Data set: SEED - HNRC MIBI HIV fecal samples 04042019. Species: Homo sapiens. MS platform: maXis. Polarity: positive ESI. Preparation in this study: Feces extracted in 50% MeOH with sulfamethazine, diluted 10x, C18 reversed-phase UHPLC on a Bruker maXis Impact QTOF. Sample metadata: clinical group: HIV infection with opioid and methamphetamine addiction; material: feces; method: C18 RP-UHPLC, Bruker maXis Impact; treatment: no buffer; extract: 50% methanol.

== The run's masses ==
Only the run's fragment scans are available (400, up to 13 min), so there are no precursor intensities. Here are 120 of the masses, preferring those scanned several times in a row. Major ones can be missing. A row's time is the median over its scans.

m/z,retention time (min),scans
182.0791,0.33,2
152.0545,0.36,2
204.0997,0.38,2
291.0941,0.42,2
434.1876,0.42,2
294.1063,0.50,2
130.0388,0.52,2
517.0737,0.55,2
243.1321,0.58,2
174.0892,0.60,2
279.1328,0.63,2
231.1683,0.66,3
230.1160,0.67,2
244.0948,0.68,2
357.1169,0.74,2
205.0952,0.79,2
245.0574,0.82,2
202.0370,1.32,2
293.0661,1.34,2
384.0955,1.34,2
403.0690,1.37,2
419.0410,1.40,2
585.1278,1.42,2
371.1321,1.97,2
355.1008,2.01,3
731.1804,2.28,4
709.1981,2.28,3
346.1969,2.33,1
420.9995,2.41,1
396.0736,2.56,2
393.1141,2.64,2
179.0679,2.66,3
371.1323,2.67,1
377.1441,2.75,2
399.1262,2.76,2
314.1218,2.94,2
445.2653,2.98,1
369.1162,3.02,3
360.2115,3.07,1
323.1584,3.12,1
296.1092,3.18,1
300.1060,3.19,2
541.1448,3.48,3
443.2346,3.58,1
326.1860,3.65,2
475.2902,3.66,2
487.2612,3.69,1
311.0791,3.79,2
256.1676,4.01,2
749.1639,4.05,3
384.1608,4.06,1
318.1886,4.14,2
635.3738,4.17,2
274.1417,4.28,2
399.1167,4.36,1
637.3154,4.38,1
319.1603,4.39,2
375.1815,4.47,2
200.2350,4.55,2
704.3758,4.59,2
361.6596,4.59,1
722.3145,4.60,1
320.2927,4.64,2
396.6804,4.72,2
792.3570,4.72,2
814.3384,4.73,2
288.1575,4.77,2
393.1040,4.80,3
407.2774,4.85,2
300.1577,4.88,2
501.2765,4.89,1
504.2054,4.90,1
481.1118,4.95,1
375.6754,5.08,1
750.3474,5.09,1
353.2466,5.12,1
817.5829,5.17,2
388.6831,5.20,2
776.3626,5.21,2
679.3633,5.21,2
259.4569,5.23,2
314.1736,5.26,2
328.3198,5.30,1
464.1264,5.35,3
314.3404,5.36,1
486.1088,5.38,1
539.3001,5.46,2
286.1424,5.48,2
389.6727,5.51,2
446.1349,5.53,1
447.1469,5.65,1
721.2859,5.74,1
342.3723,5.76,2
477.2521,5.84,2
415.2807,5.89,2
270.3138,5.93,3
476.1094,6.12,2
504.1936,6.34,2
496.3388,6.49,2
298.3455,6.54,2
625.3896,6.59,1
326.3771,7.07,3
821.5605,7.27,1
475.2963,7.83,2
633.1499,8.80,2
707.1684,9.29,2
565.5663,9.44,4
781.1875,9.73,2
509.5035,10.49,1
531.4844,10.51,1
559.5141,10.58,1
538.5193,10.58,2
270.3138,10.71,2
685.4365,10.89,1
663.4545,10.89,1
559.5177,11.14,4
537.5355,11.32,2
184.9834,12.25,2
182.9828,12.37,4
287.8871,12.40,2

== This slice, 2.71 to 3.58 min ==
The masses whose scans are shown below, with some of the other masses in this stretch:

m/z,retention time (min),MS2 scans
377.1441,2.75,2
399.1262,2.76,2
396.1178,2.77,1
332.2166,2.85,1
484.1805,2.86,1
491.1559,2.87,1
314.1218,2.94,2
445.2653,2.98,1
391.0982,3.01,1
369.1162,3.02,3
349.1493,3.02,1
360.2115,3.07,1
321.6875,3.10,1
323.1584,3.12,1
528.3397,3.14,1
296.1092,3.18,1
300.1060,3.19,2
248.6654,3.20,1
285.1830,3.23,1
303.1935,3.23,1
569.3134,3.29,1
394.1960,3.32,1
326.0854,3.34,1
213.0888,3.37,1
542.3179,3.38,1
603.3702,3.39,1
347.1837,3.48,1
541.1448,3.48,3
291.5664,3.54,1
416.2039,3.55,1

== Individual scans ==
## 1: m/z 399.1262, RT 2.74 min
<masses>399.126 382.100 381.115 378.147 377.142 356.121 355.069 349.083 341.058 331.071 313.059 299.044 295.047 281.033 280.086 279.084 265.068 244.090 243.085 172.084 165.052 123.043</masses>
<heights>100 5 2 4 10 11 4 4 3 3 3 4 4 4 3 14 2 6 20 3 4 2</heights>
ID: [M+Na]+ of C17H20N4O6; best candidate, uncertain: Riboflavin, Cc1cc2nc3c(=O)[nH]c(=O)nc-3n(CC(O)C(O)C(O)CO)c2cc1C.

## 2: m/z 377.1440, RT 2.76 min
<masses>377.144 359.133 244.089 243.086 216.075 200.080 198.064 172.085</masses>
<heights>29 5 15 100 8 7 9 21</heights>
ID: Appears at about the same time as scan 1, and together they fit one molecule, C17H20N4O6, as [M+Na]+ there and [M+H]+ here. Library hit: Riboflavin; C17H20N4O6; [M+H]+; Cc1cc2nc3c(=O)[nH]c(=O)nc-3n(CC(O)C(O)C(O)CO)c2cc1C.
Peaks: m/z 172.085 C10H10N3+ | m/z 198.064 C11H8N3O+ (C6H13NO5 lost) | m/z 200.080 C11H10N3O+ (C6H11NO5 lost) | m/z 359.133 C17H19N4O5+ (H2O lost) | m/z 377.144 precursor

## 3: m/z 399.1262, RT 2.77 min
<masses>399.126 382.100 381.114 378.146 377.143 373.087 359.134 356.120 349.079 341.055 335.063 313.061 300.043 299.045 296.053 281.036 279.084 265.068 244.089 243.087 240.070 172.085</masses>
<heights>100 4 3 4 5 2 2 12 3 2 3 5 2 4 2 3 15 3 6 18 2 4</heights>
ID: Elutes with scan 2, and the two masses fit one molecule, C17H20N4O6, as [M+H]+ there and [M+Na]+ here. Likely Riboflavin, Cc1cc2nc3c(=O)[nH]c(=O)nc-3n(CC(O)C(O)C(O)CO)c2cc1C (C17H20N4O6, [M+Na]+). Another ion of the same compound would help confirm this.
Peaks: m/z 172.085 C10H10N3+ | m/z 296.053 C16H10NO5+ | m/z 356.120 C16H19N3NaO5+ (HNCO lost) | m/z 359.134 C17H19N4O5+ (HNaO lost) | m/z 381.114 C17H18N4NaO5+ (H2O lost) | m/z 382.100 C17H17N3NaO6+ (NH3 lost) | m/z 399.126 precursor

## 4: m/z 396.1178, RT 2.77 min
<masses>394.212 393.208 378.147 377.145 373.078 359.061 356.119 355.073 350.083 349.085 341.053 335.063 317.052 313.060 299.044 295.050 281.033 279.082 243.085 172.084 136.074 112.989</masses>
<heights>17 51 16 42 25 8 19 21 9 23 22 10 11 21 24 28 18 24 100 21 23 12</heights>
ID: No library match. Formula: undetermined.

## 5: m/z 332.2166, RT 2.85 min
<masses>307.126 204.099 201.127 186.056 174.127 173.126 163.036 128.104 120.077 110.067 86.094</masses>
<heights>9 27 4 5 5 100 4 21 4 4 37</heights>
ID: C15H30N3O5+; most likely C15H29N3O5 as [M+H]+. No structure assigned. A better scan would help confirm this.
Ranked candidates for C15H29N3O5 [M+H]+: Ser-Ile-Ile, CCC(C)C(NC(=O)C(NC(=O)C(N)CO)C(C)CC)C(=O)O: 13% | Ser-Leu-Leu, CC(C)CC(NC(=O)C(CC(C)C)NC(=O)C(N)CO)C(=O)O: 12% | Ser-Ile-Leu, CCC(C)C(NC(=O)C(N)CO)C(=O)NC(CC(C)C)C(=O)O: 6% | Thr-Val-Ile, CCC(C)C(NC(=O)C(NC(=O)C(N)C(C)O)C(C)C)C(=O)O: 5% | Ser-Leu-Ile, CCC(C)C(NC(=O)C(CC(C)C)NC(=O)C(N)CO)C(=O)O: 5% | none of these: 59%
Peaks: m/z 173.126 C8H17N2O2+ (C7H13NO3 lost) | m/z 204.099 C12H14NO2+

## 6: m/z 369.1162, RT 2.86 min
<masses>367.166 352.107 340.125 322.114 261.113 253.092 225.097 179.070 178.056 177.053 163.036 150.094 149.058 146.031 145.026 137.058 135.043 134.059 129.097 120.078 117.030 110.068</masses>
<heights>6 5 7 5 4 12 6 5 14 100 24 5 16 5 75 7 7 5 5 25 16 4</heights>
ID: [M+H]+ of C17H20O9; best candidate, uncertain: 3-O-Feruloylquinic acid, COc1cc(C=CC(=O)OC2CC(O)(C(=O)O)CC(O)C2O)ccc1O. Class: Organooxygen compounds.
Ranked candidates for C17H20O9 [M+H]+: 3-O-Feruloylquinic acid, COc1cc(C=CC(=O)OC2CC(O)(C(=O)O)CC(O)C2O)ccc1O: 67% | COc1ccc(C=CC(=O)OC2CC(O)(C(=O)O)CC(O)C2O)cc1O: 8% | 4-Feruloylquinic acid, COc1cc(C=CC(=O)OC2C(O)CC(O)(C(=O)O)CC2O)ccc1O: 4% | none of these: 21%
Peaks: m/z 135.043 C8H7O2+ | m/z 137.058 C8H9O2+ | m/z 145.026 C9H5O2+ | m/z 149.058 C9H9O2+ | m/z 163.036 C9H7O3+ | m/z 177.053 C10H9O3+ (C7H12O6 lost) | m/z 179.070 C10H11O3+ (C7H10O6 lost)

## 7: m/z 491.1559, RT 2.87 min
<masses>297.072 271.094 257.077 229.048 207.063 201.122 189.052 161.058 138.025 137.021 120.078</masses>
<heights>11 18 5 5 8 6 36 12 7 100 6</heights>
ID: Best ion formula, uncertain: C24H27O11+.
Peaks: m/z 137.021 C7H5O3+ | m/z 161.058 C10H9O2+ | m/z 189.052 C11H9O3+ | m/z 207.063 C11H11O4+ | m/z 229.048 C13H9O4+ | m/z 257.077 C15H13O4+ | m/z 271.094 C16H15O4+ | m/z 297.072 C17H13O5+ (C7H14O6 lost)

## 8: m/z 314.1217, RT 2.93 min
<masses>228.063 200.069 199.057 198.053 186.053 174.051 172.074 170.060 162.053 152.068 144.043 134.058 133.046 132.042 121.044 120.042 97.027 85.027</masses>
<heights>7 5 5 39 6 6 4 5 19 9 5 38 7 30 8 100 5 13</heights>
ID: C14H20NO7+; most likely C14H19NO7 as [M+H]+. No structure assigned. Class: Benzene and substituted derivatives.
Ranked candidates for C14H19NO7 [M+H]+: COC(=O)c1ccccc1NC1OC(CO)C(O)C(O)C1O (in silico): 13% | Anthranoside B, COC1(CNc2ccccc2C(=O)O)OC(CO)C(O)C1O: 7% | none of these: 80%
Peaks: m/z 85.027 C4H5O2+ | m/z 97.027 C5H5O2+ | m/z 120.042 C7H6NO+ (C7H14O6 lost) | m/z 132.042 C8H6NO+ (C6H14O6 lost) | m/z 134.058 C8H8NO+ (C6H12O6 lost) | m/z 144.043 C9H6NO+ | m/z 152.068 C8H10NO2+ (C6H10O5 lost) | m/z 162.053 C9H8NO2+ (C5H12O5 lost) | m/z 172.074 C11H10NO+ | m/z 186.053 C11H8NO2+ | m/z 198.053 C12H8NO2+ | m/z 200.069 C12H10NO2+ | m/z 228.063 C13H10NO3+

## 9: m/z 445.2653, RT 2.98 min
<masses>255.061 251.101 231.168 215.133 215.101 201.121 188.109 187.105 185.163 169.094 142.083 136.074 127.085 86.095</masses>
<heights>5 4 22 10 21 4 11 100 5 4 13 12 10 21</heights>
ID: C20H37N4O7+; most likely C20H36N4O7 as [M+H]+. No structure assigned. Class: Polypeptides.
Ranked candidates for C20H36N4O7 [M+H]+: CC(C)CC(NC(=O)C(NC(=O)C(N)CC(=O)O)C(C)C)C(=O)NC(C(=O)O)C(C)C (in silico): 16% | CCC(C)C(NC(=O)C(NC(=O)C(N)CC(=O)O)C(C)C)C(=O)NC(C(=O)O)C(C)C (in silico): 5% | none of these: 79%
Peaks: m/z 86.095 C5H12N+ | m/z 127.085 C6H11N2O+ | m/z 136.074 C8H10NO+ | m/z 169.094 C8H13N2O2+ | m/z 185.163 C10H21N2O+ | m/z 187.105 C8H15N2O3+ | m/z 201.121 C9H17N2O3+ | m/z 215.101 C9H15N2O4+ | m/z 231.168 C11H23N2O3+

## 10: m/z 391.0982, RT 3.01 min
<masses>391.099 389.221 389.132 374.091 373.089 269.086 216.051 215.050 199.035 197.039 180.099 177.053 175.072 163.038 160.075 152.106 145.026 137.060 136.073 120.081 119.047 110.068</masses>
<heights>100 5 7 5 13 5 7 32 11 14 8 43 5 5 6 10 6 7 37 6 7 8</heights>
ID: Appears at about the same time as scan 6, and the two masses fit one molecule, C17H20O9, as [M+H]+ there and [M+Na]+ here. Without that clue: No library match. Formula: undetermined.

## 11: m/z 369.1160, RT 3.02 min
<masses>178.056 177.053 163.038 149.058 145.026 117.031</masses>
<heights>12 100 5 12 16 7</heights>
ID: [M+H]+ of C17H20O9; best candidate, uncertain: 3-O-Feruloylquinic acid, COc1cc(C=CC(=O)OC2CC(O)(C(=O)O)CC(O)C2O)ccc1O. Class: Organooxygen compounds.
Ranked candidates for C17H20O9 [M+H]+: 3-O-Feruloylquinic acid, COc1cc(C=CC(=O)OC2CC(O)(C(=O)O)CC(O)C2O)ccc1O: 68% | COc1ccc(C=CC(=O)OC2CC(O)(C(=O)O)CC(O)C2O)cc1O: 8% | 4-Feruloylquinic acid, COc1cc(C=CC(=O)OC2C(O)CC(O)(C(=O)O)CC2O)ccc1O: 4% | none of these: 20%
Peaks: m/z 145.026 C9H5O2+ | m/z 149.058 C9H9O2+ | m/z 163.038 C9H7O3+ | m/z 177.053 C10H9O3+ (C7H12O6 lost)

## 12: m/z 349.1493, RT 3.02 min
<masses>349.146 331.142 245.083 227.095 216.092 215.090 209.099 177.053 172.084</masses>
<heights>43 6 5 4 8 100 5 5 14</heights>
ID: Best ion formula, uncertain: C16H21N4O5+.
Peaks: m/z 177.053 C10H9O3+ (C6H12N4O2 lost) | m/z 349.146 precursor

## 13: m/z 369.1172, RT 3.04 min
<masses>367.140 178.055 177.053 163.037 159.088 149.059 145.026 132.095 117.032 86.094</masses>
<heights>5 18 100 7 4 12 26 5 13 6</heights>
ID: [M+H]+ of C17H20O9; best candidate, uncertain: 3-O-Feruloylquinic acid, COc1cc(C=CC(=O)OC2CC(O)(C(=O)O)CC(O)C2O)ccc1O. Class: Organooxygen compounds.
Ranked candidates for C17H20O9 [M+H]+: 3-O-Feruloylquinic acid, COc1cc(C=CC(=O)OC2CC(O)(C(=O)O)CC(O)C2O)ccc1O: 67% | COc1ccc(C=CC(=O)OC2CC(O)(C(=O)O)CC(O)C2O)cc1O: 8% | 4-Feruloylquinic acid, COc1cc(C=CC(=O)OC2C(O)CC(O)(C(=O)O)CC2O)ccc1O: 4% | none of these: 21%
Peaks: m/z 117.032 C8H5O+ | m/z 145.026 C9H5O2+ | m/z 149.059 C9H9O2+ | m/z 163.037 C9H7O3+ | m/z 177.053 C10H9O3+ (C7H12O6 lost)

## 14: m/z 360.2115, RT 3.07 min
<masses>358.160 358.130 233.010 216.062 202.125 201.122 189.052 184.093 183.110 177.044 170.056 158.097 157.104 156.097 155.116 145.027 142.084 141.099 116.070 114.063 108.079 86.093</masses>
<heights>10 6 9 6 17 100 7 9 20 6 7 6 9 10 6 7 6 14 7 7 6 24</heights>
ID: C16H30N3O6+; most likely C16H29N3O6 as [M+H]+. No structure assigned. Class: Polypeptides. A better scan would help confirm this.
Ranked candidates for C16H29N3O6 [M+H]+: Asp-Ile-Ile, CCC(C)C(NC(=O)C(NC(=O)C(N)CC(=O)O)C(C)CC)C(=O)O: 10% | Asp-Leu-Ile, CCC(C)C(NC(=O)C(CC(C)C)NC(=O)C(N)CC(=O)O)C(=O)O: 7% | Asp-Leu-Leu, CC(C)CC(NC(=O)C(CC(C)C)NC(=O)C(N)CC(=O)O)C(=O)O: 7% | Asp-Ile-Leu, CCC(C)C(NC(=O)C(N)CC(=O)O)C(=O)NC(CC(C)C)C(=O)O: 7% | none of these: 69%
Peaks: m/z 108.079 C7H10N+ | m/z 116.070 C5H10NO2+ | m/z 142.084 C7H12NO2+ | m/z 145.027 C9H5O2+ | m/z 155.116 C8H15N2O+ | m/z 183.110 C9H15N2O2+ (C7H15NO4 lost) | m/z 189.052 C11H9O3+ | m/z 201.122 C9H17N2O3+ (C7H13NO3 lost)

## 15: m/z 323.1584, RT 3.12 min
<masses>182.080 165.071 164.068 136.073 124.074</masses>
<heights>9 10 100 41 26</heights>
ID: The ion is C16H23N2O5+.
Peaks: m/z 124.074 C7H10NO+ (C9H13NO4 lost) | m/z 164.068 C9H10NO2+ (C7H13NO3 lost) | m/z 182.080 C9H12NO3+ (C7H11NO2 lost)

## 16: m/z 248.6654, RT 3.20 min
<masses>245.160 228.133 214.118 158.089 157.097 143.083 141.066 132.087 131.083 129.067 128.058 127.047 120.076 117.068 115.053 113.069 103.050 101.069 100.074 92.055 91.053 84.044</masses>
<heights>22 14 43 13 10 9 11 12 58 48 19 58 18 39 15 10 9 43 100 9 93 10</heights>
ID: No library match. Formula: undetermined.

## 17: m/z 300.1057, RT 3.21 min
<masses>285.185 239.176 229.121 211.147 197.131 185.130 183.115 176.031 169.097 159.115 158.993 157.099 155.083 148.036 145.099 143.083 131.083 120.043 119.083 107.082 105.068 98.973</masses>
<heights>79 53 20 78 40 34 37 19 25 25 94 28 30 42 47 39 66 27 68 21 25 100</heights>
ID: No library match. Formula: undetermined. Mass differences fit C6H12O6 to 120.043. By mass alone: 159.115 C12H15+.

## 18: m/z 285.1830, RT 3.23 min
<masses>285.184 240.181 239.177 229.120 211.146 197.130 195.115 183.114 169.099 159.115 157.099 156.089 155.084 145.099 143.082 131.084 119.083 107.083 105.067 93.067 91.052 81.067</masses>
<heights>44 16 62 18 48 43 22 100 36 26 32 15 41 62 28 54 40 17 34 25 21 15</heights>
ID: The ion is C19H25O2+.
Peaks: m/z 107.083 C8H11+ (C11H14O2 lost) | m/z 131.084 C10H11+ (C9H14O2 lost) | m/z 145.099 C11H13+ (C8H12O2 lost) | m/z 155.084 C12H11+ (C7H14O2 lost) | m/z 157.099 C12H13+ (C7H12O2 lost) | m/z 159.115 C12H15+ (C7H10O2 lost) | m/z 169.099 C13H13+ (C6H12O2 lost) | m/z 183.114 C14H15+ (C5H10O2 lost) | m/z 195.115 C15H15+ (C4H10O2 lost) | m/z 197.130 C15H17+ (C4H8O2 lost) | m/z 211.146 C16H19+ (C3H6O2 lost) | m/z 229.120 C15H17O2+ (C4H8 lost) | m/z 239.177 C18H23+ (CH2O2 lost) | m/z 285.184 precursor

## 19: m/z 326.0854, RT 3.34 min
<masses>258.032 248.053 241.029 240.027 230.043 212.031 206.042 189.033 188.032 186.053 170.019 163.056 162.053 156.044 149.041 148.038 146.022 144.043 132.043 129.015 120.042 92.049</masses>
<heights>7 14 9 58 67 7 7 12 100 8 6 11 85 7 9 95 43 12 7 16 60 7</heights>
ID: C14H16NO8+; most likely C14H15NO8 as [M+H]+. No structure assigned.
Ranked candidates for C14H15NO8 [M+H]+: Pancratistatin, O=C1NC2C(O)C(O)C(O)C(O)C2c2cc3c(c(O)c21)OCO3: 47% | none of these: 53%
Peaks: m/z 92.049 C6H6N+ | m/z 120.042 C7H6NO+ | m/z 132.043 C8H6NO+ (C6H10O7 lost) | m/z 144.043 C9H6NO+ (C5H10O7 lost) | m/z 148.038 C8H6NO2+ (C6H10O6 lost) | m/z 156.044 C10H6NO+ (C4H10O7 lost) | m/z 162.053 C9H8NO2+ (C5H8O6 lost) | m/z 186.053 C11H8NO2+ (C3H8O6 lost) | m/z 188.032 C10H6NO3+ (C4H10O5 lost) | m/z 206.042 C10H8NO4+ (C4H8O4 lost) | m/z 230.043 C12H8NO4+ | m/z 248.053 C12H10NO5+ (C2H6O3 lost)

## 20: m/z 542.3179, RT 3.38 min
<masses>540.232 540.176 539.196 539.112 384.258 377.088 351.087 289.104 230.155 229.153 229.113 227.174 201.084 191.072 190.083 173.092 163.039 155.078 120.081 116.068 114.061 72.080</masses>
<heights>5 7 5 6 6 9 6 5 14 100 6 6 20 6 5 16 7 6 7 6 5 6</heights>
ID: C25H44N5O8+; most likely C25H43N5O8 as [M+H]+. No structure assigned. A better scan would help confirm this.
Peaks: m/z 72.080 C4H10N+ | m/z 120.081 C8H10N+ | m/z 201.084 C8H13N2O4+ | m/z 227.174 C12H23N2O2+ | m/z 229.113 C5H17N4O6+ | m/z 229.153 C11H21N2O3+

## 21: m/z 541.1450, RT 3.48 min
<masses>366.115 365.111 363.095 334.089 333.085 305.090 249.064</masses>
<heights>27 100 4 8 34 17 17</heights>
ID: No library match. Ranked ion formulas (unconfirmed): C24H30O12P+, score 0.20. Mass differences fit C6H8O6 to 365.111.

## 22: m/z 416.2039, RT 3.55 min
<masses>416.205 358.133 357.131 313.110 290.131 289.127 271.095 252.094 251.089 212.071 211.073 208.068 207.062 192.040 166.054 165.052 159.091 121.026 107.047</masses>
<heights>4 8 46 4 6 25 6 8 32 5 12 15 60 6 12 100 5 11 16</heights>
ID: Best ion formula, uncertain: C23H30NO6+.
Peaks: m/z 121.026 C7H5O2+ | m/z 165.052 C9H9O3+ | m/z 207.062 C11H11O4+ | m/z 211.073 C14H11O2+ | m/z 251.089 C13H15O5+ (C10H15NO lost) | m/z 271.095 C16H15O4+ (C7H15NO2 lost) | m/z 357.131 C20H21O6+ (C3H9N lost) | m/z 416.205 precursor

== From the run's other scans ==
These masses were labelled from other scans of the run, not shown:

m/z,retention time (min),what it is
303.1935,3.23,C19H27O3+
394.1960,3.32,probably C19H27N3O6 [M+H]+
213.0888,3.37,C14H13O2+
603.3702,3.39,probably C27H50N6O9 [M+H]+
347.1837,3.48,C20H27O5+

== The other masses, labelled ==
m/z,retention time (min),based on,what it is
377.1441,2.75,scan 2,"putatively Riboflavin, C17H20N4O6 [M+H]+"
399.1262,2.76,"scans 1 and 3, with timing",probably [M+Na]+ of the molecule that gives 377.1441 (putatively Riboflavin)
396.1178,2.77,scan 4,unknown
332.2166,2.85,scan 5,probably C15H29N3O5 [M+H]+
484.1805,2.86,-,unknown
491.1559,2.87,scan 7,tentatively C24H27O11+
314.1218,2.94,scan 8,probably C14H19NO7 [M+H]+
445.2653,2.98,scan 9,probably C20H36N4O7 [M+H]+
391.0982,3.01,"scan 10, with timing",probably [M+Na]+ of the molecule that gives 369.1162 (tentatively 3-O-Feruloylquinic acid)
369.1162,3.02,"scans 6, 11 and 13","tentatively 3-O-Feruloylquinic acid, C17H20O9 [M+H]+"
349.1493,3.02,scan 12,tentatively C16H21N4O5+
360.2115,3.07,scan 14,probably C16H29N3O6 [M+H]+
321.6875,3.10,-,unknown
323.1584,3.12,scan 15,C16H23N2O5+
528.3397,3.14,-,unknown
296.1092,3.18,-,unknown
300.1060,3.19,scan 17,unknown
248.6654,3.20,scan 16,unknown
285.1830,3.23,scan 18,C19H25O2+
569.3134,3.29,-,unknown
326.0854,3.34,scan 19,probably C14H15NO8 [M+H]+
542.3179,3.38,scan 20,probably C25H43N5O8 [M+H]+
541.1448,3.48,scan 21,unknown
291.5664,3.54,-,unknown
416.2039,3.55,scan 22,tentatively C23H30NO6+

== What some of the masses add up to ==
- At 2.75 min, 2 masses probably come from one molecule, putatively Riboflavin (C17H20N4O6): 377.1441 [M+H]+ and 399.1262 [M+Na]+.
- At 3.02 min, 2 masses probably come from one molecule, tentatively 3-O-Feruloylquinic acid (C17H20O9): 369.1162 [M+H]+ and 391.0982 [M+Na]+.